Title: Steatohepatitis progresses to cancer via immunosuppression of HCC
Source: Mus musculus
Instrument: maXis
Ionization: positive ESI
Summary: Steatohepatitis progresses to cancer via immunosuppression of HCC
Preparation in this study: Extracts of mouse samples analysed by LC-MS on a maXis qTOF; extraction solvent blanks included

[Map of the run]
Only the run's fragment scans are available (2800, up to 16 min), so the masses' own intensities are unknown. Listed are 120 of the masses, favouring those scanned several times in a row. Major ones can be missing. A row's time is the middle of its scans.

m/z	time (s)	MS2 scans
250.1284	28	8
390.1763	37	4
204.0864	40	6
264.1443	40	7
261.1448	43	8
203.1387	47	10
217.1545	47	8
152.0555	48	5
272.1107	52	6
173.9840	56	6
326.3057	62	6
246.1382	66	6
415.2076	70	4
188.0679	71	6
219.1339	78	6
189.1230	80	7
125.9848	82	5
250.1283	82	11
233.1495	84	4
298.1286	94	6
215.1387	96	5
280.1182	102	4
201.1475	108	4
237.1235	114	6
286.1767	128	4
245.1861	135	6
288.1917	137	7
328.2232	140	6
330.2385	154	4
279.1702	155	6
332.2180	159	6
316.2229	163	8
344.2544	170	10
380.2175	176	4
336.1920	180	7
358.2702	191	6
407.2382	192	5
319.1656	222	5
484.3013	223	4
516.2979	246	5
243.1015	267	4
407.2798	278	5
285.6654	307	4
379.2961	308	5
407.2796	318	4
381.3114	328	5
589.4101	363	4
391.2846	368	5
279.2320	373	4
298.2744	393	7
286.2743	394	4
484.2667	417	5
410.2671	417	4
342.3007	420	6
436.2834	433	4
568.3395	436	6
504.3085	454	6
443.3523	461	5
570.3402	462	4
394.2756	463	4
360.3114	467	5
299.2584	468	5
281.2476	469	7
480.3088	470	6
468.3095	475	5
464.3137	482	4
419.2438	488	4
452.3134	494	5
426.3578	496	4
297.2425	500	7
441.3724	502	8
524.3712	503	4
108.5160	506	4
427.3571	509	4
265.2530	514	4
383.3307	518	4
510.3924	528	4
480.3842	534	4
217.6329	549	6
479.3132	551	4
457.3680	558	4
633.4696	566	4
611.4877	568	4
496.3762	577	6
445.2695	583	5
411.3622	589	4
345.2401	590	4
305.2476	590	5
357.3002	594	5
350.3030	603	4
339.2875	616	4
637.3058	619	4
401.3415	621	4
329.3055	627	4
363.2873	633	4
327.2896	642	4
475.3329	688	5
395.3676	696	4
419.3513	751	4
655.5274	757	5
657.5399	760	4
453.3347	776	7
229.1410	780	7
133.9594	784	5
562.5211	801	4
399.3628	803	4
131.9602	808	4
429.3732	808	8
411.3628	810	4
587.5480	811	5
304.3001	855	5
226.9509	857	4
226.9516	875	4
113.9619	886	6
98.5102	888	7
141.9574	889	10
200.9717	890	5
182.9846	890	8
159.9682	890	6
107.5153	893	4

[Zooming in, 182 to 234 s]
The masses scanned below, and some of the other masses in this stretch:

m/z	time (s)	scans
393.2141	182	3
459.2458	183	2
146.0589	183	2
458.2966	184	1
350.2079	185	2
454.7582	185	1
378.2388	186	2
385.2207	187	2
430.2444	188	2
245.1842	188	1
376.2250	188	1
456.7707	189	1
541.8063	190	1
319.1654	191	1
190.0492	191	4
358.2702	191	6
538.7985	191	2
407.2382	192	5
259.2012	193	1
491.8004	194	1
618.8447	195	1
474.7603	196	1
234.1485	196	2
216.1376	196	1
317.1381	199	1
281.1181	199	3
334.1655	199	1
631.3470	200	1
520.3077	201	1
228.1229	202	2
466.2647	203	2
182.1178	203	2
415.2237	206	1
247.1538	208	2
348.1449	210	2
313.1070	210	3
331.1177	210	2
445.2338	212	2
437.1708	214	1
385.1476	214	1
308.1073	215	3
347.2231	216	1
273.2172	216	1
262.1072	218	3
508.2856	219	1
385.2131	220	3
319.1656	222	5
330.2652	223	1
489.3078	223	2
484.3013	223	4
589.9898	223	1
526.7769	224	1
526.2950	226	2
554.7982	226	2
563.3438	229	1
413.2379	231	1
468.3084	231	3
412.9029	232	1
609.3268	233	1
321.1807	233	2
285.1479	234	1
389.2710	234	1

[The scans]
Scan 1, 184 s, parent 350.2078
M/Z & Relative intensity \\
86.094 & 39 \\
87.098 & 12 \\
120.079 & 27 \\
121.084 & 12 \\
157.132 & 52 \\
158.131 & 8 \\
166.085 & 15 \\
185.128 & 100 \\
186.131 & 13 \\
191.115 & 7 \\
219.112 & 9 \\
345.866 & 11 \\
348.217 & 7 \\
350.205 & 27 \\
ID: [M+H]+ of C18H27N3O4; a weak lead is Phe-Ala-Leu, CC(C)CC(NC(=O)C(C)NC(=O)C(N)Cc1ccccc1)C(=O)O or something close to it. This scan alone may not settle the call. Confidence 0.54.
Candidates for C18H27N3O4 [M+H]+, with the chance of each:
- Phe-Ala-Leu, CC(C)CC(NC(=O)C(C)NC(=O)C(N)Cc1ccccc1)C(=O)O (13%)
- Phe-Ala-Ile, CCC(C)C(NC(=O)C(C)NC(=O)C(N)Cc1ccccc1)C(=O)O (8%)
- Ala-Phe-Leu, CC(C)CC(NC(=O)C(Cc1ccccc1)NC(=O)C(C)N)C(=O)O (5%)
- Leu-Ala-Phe, CC(C)CC(N)C(=O)NC(C)C(=O)NC(Cc1ccccc1)C(=O)O (5%)
- Ala-Leu-Phe, CC(C)CC(NC(=O)C(C)N)C(=O)NC(Cc1ccccc1)C(=O)O (4%)
- not listed (65%)
Peak formulas, by exact mass:
- 157.132 C8H17N2O+
- 166.085 C9H12NO2+
- 185.128 C9H17N2O2+
- 219.112 C12H15N2O2+
- 350.205 precursor

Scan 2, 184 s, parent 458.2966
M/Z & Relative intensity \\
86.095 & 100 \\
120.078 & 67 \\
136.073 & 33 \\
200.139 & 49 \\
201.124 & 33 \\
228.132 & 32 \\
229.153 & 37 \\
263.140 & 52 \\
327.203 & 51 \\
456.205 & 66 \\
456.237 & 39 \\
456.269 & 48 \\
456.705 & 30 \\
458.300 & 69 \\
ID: No confident formula. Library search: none.

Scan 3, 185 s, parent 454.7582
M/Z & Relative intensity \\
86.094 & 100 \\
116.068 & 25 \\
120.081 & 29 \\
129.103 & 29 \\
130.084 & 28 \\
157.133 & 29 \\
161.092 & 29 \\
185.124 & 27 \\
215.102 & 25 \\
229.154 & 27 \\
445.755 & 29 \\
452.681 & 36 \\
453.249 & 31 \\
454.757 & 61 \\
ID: Low-mass fragments fit 161.092 C6H13N2O3+, 157.133 C8H17N2O+. No confident formula. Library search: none.

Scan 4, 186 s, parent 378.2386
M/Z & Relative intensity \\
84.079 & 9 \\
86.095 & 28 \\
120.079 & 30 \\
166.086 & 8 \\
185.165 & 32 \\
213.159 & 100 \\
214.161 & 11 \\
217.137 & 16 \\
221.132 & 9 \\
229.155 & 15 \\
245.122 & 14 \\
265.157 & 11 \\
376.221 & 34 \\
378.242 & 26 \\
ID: C20H32N3O4+; most likely C20H31N3O4 as [M+H]+. No structure assigned. Confidence 0.93.
Candidates for C20H31N3O4 [M+H]+, with the chance of each:
- Leu-Val-Phe, CC(C)CC(N)C(=O)NC(C(=O)NC(Cc1ccccc1)C(=O)O)C(C)C (15%)
- Ile-Val-Phe, CCC(C)C(N)C(=O)NC(C(=O)NC(Cc1ccccc1)C(=O)O)C(C)C (8%)
- Val-Ile-Phe, CCC(C)C(NC(=O)C(N)C(C)C)C(=O)NC(Cc1ccccc1)C(=O)O (5%)
- Val-Leu-Phe, CC(C)CC(NC(=O)C(N)C(C)C)C(=O)NC(Cc1ccccc1)C(=O)O (4%)
- not listed (68%)
Peak formulas, by exact mass:
- 86.095 C5H12N+
- 120.079 C8H10N+
- 166.086 C9H12NO2+
- 213.159 C11H21N2O2+
- 229.155 C14H19N3+•
- 265.157 C19H21O+

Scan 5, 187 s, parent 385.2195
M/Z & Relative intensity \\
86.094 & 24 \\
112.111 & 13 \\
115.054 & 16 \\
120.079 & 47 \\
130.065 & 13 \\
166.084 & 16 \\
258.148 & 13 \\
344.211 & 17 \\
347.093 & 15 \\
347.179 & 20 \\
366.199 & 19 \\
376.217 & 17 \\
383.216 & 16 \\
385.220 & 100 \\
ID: Low-mass fragments fit 130.065 C9H8N+, 115.054 C9H7+, 112.111 C7H14N+. Commonly read as 130.065 (indole methylene), though other structures fit. No confident formula. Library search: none.

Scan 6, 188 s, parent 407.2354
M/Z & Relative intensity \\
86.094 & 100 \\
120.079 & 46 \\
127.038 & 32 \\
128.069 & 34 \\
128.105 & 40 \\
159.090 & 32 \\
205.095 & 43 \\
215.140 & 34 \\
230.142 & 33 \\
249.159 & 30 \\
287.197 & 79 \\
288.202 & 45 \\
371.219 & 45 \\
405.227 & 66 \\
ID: Low-mass fragments fit 159.090 C10H11N2+, 120.079 C8H10N+. Commonly read as 159.090 (tryptophan immonium), 120.079 (phenylalanine immonium), though other structures fit. No confident formula. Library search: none.

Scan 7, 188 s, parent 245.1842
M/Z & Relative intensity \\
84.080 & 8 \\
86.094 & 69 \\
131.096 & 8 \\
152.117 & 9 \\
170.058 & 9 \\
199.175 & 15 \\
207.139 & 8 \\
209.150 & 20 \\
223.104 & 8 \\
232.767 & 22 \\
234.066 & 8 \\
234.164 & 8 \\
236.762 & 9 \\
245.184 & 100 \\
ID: Low-mass fragments fit 84.080 C5H10N+. No confident formula. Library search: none.

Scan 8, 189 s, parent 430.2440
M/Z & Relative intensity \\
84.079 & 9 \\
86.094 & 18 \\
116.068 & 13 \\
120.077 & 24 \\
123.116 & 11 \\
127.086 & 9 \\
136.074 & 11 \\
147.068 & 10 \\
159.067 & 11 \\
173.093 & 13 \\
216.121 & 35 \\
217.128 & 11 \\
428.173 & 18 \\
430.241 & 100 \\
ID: Ion formula C21H36NO8+; adduct and structure open. This scan alone may not settle the call.

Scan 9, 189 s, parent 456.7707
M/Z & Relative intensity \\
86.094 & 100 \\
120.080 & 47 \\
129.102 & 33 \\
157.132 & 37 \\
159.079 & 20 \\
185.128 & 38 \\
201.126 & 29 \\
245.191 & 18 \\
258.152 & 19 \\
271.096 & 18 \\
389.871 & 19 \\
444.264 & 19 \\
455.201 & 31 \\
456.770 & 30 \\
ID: Low-mass fragments fit 129.102 C6H13N2O+, 120.080 C8H10N+. Commonly read as 120.080 (phenylalanine immonium), though other structures fit. No confident formula. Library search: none.

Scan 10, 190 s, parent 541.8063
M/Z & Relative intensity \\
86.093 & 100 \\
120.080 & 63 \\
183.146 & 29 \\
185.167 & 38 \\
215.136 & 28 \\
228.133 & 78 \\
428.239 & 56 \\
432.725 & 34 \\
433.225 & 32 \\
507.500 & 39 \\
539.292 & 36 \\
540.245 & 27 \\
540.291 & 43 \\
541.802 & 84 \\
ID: Low-mass fragments fit 120.080 C8H10N+. Commonly read as 120.080 (phenylalanine immonium), though other structures fit. No confident formula. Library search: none.

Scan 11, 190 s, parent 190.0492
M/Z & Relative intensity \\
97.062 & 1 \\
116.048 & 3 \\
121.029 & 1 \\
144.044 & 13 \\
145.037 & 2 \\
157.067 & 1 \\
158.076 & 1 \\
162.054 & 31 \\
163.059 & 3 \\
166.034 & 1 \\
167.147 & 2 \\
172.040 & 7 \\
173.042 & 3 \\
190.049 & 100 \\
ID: C10H8NO3+; most likely C10H7NO3 as [M+H]+. No structure assigned. This scan alone may not settle the call. Confidence 0.90.
Candidates for C10H7NO3 [M+H]+, with the chance of each:
- Kynurenic acid, O=C(O)c1cc(=O)c2ccccc2[nH]1 (28%)
- 8-hydroxy-2-quinolinecarboxylic acid, O=C(O)c1ccc2cccc(O)c2n1 (9%)
- not listed (63%)
Peak formulas, by exact mass:
- 144.044 C9H6NO+ (loss of CH2O2)
- 162.054 C9H8NO2+ (loss of CO)
- 190.049 precursor

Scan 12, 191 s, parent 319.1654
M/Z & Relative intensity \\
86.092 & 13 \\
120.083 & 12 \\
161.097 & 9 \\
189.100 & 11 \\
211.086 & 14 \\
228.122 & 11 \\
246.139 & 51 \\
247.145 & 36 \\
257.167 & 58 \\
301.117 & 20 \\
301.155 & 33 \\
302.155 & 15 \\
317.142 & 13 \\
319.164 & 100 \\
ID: Tentative composition C17H23N2O4+.

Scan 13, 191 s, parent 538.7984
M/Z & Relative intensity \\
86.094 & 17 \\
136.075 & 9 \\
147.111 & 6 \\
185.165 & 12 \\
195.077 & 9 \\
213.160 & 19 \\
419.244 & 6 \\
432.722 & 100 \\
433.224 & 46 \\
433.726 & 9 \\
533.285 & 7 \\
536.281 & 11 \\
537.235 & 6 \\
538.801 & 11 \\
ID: Low-mass fragments fit 147.111 C6H15N2O2+, 136.075 C8H10NO+. No confident formula. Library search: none.

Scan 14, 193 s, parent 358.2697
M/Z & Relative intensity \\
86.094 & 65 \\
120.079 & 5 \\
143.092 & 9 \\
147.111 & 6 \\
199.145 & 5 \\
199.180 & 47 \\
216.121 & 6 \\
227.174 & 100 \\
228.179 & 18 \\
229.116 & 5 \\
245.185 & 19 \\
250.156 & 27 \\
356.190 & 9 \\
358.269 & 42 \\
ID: C18H36N3O4+; most likely C18H35N3O4 as [M+H]+. No structure assigned. This scan alone may not settle the call. Confidence 0.93.
Peak formulas, by exact mass:
- 120.079 C8H10N+
- 199.180 C11H23N2O+
- 227.174 C12H23N2O2+
- 245.185 C12H25N2O3+
- 250.156 C15H22O3+•
- 358.269 precursor

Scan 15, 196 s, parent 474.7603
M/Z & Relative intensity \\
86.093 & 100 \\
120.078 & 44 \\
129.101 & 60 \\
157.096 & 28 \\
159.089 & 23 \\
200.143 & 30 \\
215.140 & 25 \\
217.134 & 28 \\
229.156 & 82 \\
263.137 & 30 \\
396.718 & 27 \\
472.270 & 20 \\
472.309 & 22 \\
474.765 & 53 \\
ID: Low-mass fragments fit 157.096 C7H13N2O2+. No confident formula. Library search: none.

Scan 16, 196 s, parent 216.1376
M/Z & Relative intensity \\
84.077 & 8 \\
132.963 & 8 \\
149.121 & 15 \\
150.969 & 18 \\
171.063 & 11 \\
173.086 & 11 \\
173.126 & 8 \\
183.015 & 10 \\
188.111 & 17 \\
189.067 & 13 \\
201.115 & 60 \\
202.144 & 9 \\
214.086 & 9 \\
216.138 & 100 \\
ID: Tentative composition C14H18NO+. This scan alone may not settle the call.

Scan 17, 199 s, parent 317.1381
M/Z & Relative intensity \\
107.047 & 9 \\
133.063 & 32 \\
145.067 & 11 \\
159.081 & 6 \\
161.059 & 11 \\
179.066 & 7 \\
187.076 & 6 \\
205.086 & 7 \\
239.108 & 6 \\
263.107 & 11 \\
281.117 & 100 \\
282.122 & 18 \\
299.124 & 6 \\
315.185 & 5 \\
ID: Tentative composition C18H21O5+. This scan alone may not settle the call. Confidence 0.88.
Peak formulas, by exact mass:
- 133.063 C9H9O+
- 161.059 C10H9O2+
- 281.117 C18H17O3+ (loss of 2 H2O)

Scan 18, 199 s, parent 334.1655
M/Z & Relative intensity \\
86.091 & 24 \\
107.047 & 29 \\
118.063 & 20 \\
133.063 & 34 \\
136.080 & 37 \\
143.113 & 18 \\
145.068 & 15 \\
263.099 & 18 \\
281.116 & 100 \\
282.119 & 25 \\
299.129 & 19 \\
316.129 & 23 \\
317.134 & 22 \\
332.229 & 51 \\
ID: Tentative composition C18H24NO5+.

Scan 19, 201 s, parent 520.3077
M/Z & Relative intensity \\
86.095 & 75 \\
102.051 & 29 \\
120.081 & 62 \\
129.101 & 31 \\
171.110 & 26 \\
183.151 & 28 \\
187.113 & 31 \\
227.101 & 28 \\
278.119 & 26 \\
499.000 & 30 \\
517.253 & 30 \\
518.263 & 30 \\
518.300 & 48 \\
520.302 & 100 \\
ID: Low-mass fragments fit 120.081 C8H10N+. Commonly read as 120.081 (phenylalanine immonium), though other structures fit. No confident formula. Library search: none.

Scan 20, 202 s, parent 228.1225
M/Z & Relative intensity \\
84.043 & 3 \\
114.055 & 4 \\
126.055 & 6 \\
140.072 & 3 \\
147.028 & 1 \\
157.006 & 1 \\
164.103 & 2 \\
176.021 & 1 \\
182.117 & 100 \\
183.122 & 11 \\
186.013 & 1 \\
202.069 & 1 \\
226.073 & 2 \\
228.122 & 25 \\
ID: C11H18NO4+; most likely C11H17NO4 as [M+H]+. No structure assigned. This scan alone may not settle the call. Confidence 0.91.
Peak formulas, by exact mass:
- 114.055 C5H8NO2+
- 126.055 C6H8NO2+
- 182.117 C10H16NO2+ (loss of CH2O2)
- 228.122 precursor

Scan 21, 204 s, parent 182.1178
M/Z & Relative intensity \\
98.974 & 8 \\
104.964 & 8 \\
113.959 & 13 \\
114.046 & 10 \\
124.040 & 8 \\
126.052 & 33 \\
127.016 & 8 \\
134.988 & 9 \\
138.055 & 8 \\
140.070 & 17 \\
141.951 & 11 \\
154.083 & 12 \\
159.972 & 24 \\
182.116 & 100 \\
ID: Tentative composition C10H16NO2+.

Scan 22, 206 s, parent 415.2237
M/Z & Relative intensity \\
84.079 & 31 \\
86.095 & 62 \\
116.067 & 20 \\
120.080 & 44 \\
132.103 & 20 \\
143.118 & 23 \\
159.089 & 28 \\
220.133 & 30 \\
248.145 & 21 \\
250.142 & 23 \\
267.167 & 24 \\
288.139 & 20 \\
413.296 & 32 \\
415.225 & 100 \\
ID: Low-mass fragments fit 143.118 C7H15N2O+, 120.080 C8H10N+. Commonly read as 120.080 (phenylalanine immonium), though other structures fit. No confident formula. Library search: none.

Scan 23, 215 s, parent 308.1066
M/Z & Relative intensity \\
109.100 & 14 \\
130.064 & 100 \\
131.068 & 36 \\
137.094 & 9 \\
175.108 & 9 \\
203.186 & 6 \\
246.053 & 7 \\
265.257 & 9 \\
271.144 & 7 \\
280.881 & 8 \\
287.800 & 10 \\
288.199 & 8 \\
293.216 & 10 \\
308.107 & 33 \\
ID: Low-mass fragments fit 130.064 C9H8N+. Commonly read as 130.064 (indole methylene), though other structures fit. Ranked ion formulas (unconfirmed): C14H18N3O3S+, score 0.12. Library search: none.

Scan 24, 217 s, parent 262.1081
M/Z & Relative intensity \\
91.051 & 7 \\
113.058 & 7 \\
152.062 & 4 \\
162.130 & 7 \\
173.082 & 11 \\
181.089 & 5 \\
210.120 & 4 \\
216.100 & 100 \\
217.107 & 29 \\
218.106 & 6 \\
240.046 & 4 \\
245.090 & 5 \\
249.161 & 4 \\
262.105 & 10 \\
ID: C14H16NO4+; most likely C14H15NO4 as [M+H]+. No structure assigned. Confidence 0.77.
Peak formulas, by exact mass:
- 113.058 C6H9O2+
- 173.082 C11H11NO+•
- 216.100 C13H14NO2+ (loss of CH2O2)
- 262.105 precursor

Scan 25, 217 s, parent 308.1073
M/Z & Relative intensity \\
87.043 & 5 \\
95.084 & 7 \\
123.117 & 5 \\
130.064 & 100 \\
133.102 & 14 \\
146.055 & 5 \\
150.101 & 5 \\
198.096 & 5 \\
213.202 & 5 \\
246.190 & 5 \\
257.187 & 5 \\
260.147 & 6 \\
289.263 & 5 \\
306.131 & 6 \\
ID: Low-mass fragments fit 130.064 C9H8N+, 123.117 C9H15+. Commonly read as 130.064 (indole methylene), though other structures fit. No confident formula. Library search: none.

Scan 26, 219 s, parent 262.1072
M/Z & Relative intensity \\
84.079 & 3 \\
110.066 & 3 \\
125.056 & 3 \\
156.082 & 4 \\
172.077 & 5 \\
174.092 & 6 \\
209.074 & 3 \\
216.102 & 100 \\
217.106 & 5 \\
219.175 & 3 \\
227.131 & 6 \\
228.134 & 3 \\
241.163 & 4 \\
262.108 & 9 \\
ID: Tentative composition C14H16NO4+.

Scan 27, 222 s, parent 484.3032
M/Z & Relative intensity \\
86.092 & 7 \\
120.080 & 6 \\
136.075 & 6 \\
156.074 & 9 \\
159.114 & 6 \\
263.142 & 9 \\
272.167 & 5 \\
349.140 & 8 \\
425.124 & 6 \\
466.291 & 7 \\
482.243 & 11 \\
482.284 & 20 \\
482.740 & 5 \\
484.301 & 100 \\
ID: Mass differences fit H2O to 466.291. Low-mass fragments fit 120.080 C8H10N+. Commonly read as 120.080 (phenylalanine immonium), though other structures fit. No confident formula. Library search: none.

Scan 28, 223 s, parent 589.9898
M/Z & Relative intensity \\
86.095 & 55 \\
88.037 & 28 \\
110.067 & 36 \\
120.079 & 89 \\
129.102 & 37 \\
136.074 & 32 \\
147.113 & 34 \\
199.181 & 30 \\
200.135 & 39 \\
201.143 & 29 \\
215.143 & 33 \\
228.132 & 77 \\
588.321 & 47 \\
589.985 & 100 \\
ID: Low-mass fragments fit 147.113 C6H15N2O2+, 129.102 C6H13N2O+. No confident formula. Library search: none.

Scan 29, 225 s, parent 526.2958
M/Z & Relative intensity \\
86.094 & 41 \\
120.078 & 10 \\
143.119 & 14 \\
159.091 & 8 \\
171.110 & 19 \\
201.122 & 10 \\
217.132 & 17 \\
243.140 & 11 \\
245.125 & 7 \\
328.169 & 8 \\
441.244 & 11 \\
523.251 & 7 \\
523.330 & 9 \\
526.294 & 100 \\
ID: Low-mass fragments fit 159.091 C10H11N2+. Commonly read as 159.091 (tryptophan immonium), though other structures fit. No confident formula. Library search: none.

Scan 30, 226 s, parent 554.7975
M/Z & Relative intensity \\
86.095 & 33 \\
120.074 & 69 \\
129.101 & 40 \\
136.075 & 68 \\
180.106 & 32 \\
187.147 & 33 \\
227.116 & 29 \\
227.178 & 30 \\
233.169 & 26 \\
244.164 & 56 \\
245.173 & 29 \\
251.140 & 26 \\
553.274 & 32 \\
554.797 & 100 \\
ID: Low-mass fragments fit 136.075 C8H10NO+, 129.101 C6H13N2O+. Commonly read as 136.075 (tyrosine immonium), though other structures fit. No confident formula. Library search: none.

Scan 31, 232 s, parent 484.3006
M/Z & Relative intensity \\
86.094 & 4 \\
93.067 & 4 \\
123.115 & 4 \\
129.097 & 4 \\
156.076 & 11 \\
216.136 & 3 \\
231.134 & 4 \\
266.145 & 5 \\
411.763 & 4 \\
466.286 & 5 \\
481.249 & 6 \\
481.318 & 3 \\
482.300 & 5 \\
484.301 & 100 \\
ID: Mass differences fit H2O to 466.286. Low-mass fragments fit 156.076 C6H10N3O2+. No confident formula. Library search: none.

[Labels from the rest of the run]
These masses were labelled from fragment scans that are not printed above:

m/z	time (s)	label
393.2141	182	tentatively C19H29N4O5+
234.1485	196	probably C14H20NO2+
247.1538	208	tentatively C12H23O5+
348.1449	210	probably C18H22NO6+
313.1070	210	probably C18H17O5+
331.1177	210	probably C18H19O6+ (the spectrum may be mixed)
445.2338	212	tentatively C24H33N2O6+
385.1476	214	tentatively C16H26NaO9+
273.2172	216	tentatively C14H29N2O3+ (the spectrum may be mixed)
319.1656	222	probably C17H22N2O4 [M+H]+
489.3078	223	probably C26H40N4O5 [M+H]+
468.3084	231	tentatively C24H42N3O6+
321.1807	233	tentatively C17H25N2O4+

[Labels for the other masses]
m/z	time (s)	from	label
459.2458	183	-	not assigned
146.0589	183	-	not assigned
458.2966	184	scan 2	not assigned
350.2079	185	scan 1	tentatively Phe-Ala-Leu or an isomer, C18H27N3O4 [M+H]+
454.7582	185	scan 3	not assigned
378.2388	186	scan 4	probably C20H31N3O4 [M+H]+
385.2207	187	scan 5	not assigned
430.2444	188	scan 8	probably C21H36NO8+
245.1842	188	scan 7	not assigned
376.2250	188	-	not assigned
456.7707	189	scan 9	not assigned
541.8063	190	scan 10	not assigned
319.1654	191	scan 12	tentatively C17H23N2O4+
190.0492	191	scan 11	probably C10H7NO3 [M+H]+
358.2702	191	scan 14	probably C18H35N3O4 [M+H]+
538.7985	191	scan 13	not assigned
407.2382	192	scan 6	not assigned
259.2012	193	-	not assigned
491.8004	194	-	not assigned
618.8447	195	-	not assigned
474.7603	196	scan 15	not assigned
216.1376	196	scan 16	tentatively C14H18NO+
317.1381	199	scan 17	tentatively C18H21O5+
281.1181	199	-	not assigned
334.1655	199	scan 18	tentatively C18H24NO5+
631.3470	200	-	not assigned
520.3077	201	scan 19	not assigned
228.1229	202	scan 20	probably C11H17NO4 [M+H]+
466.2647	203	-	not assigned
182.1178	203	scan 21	tentatively C10H16NO2+
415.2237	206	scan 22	not assigned
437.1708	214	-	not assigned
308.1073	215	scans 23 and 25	not assigned
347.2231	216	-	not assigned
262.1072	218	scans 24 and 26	probably C14H15NO4 [M+H]+
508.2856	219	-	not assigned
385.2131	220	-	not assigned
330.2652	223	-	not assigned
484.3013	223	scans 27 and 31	not assigned
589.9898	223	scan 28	not assigned
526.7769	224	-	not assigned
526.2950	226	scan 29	not assigned
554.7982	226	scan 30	not assigned
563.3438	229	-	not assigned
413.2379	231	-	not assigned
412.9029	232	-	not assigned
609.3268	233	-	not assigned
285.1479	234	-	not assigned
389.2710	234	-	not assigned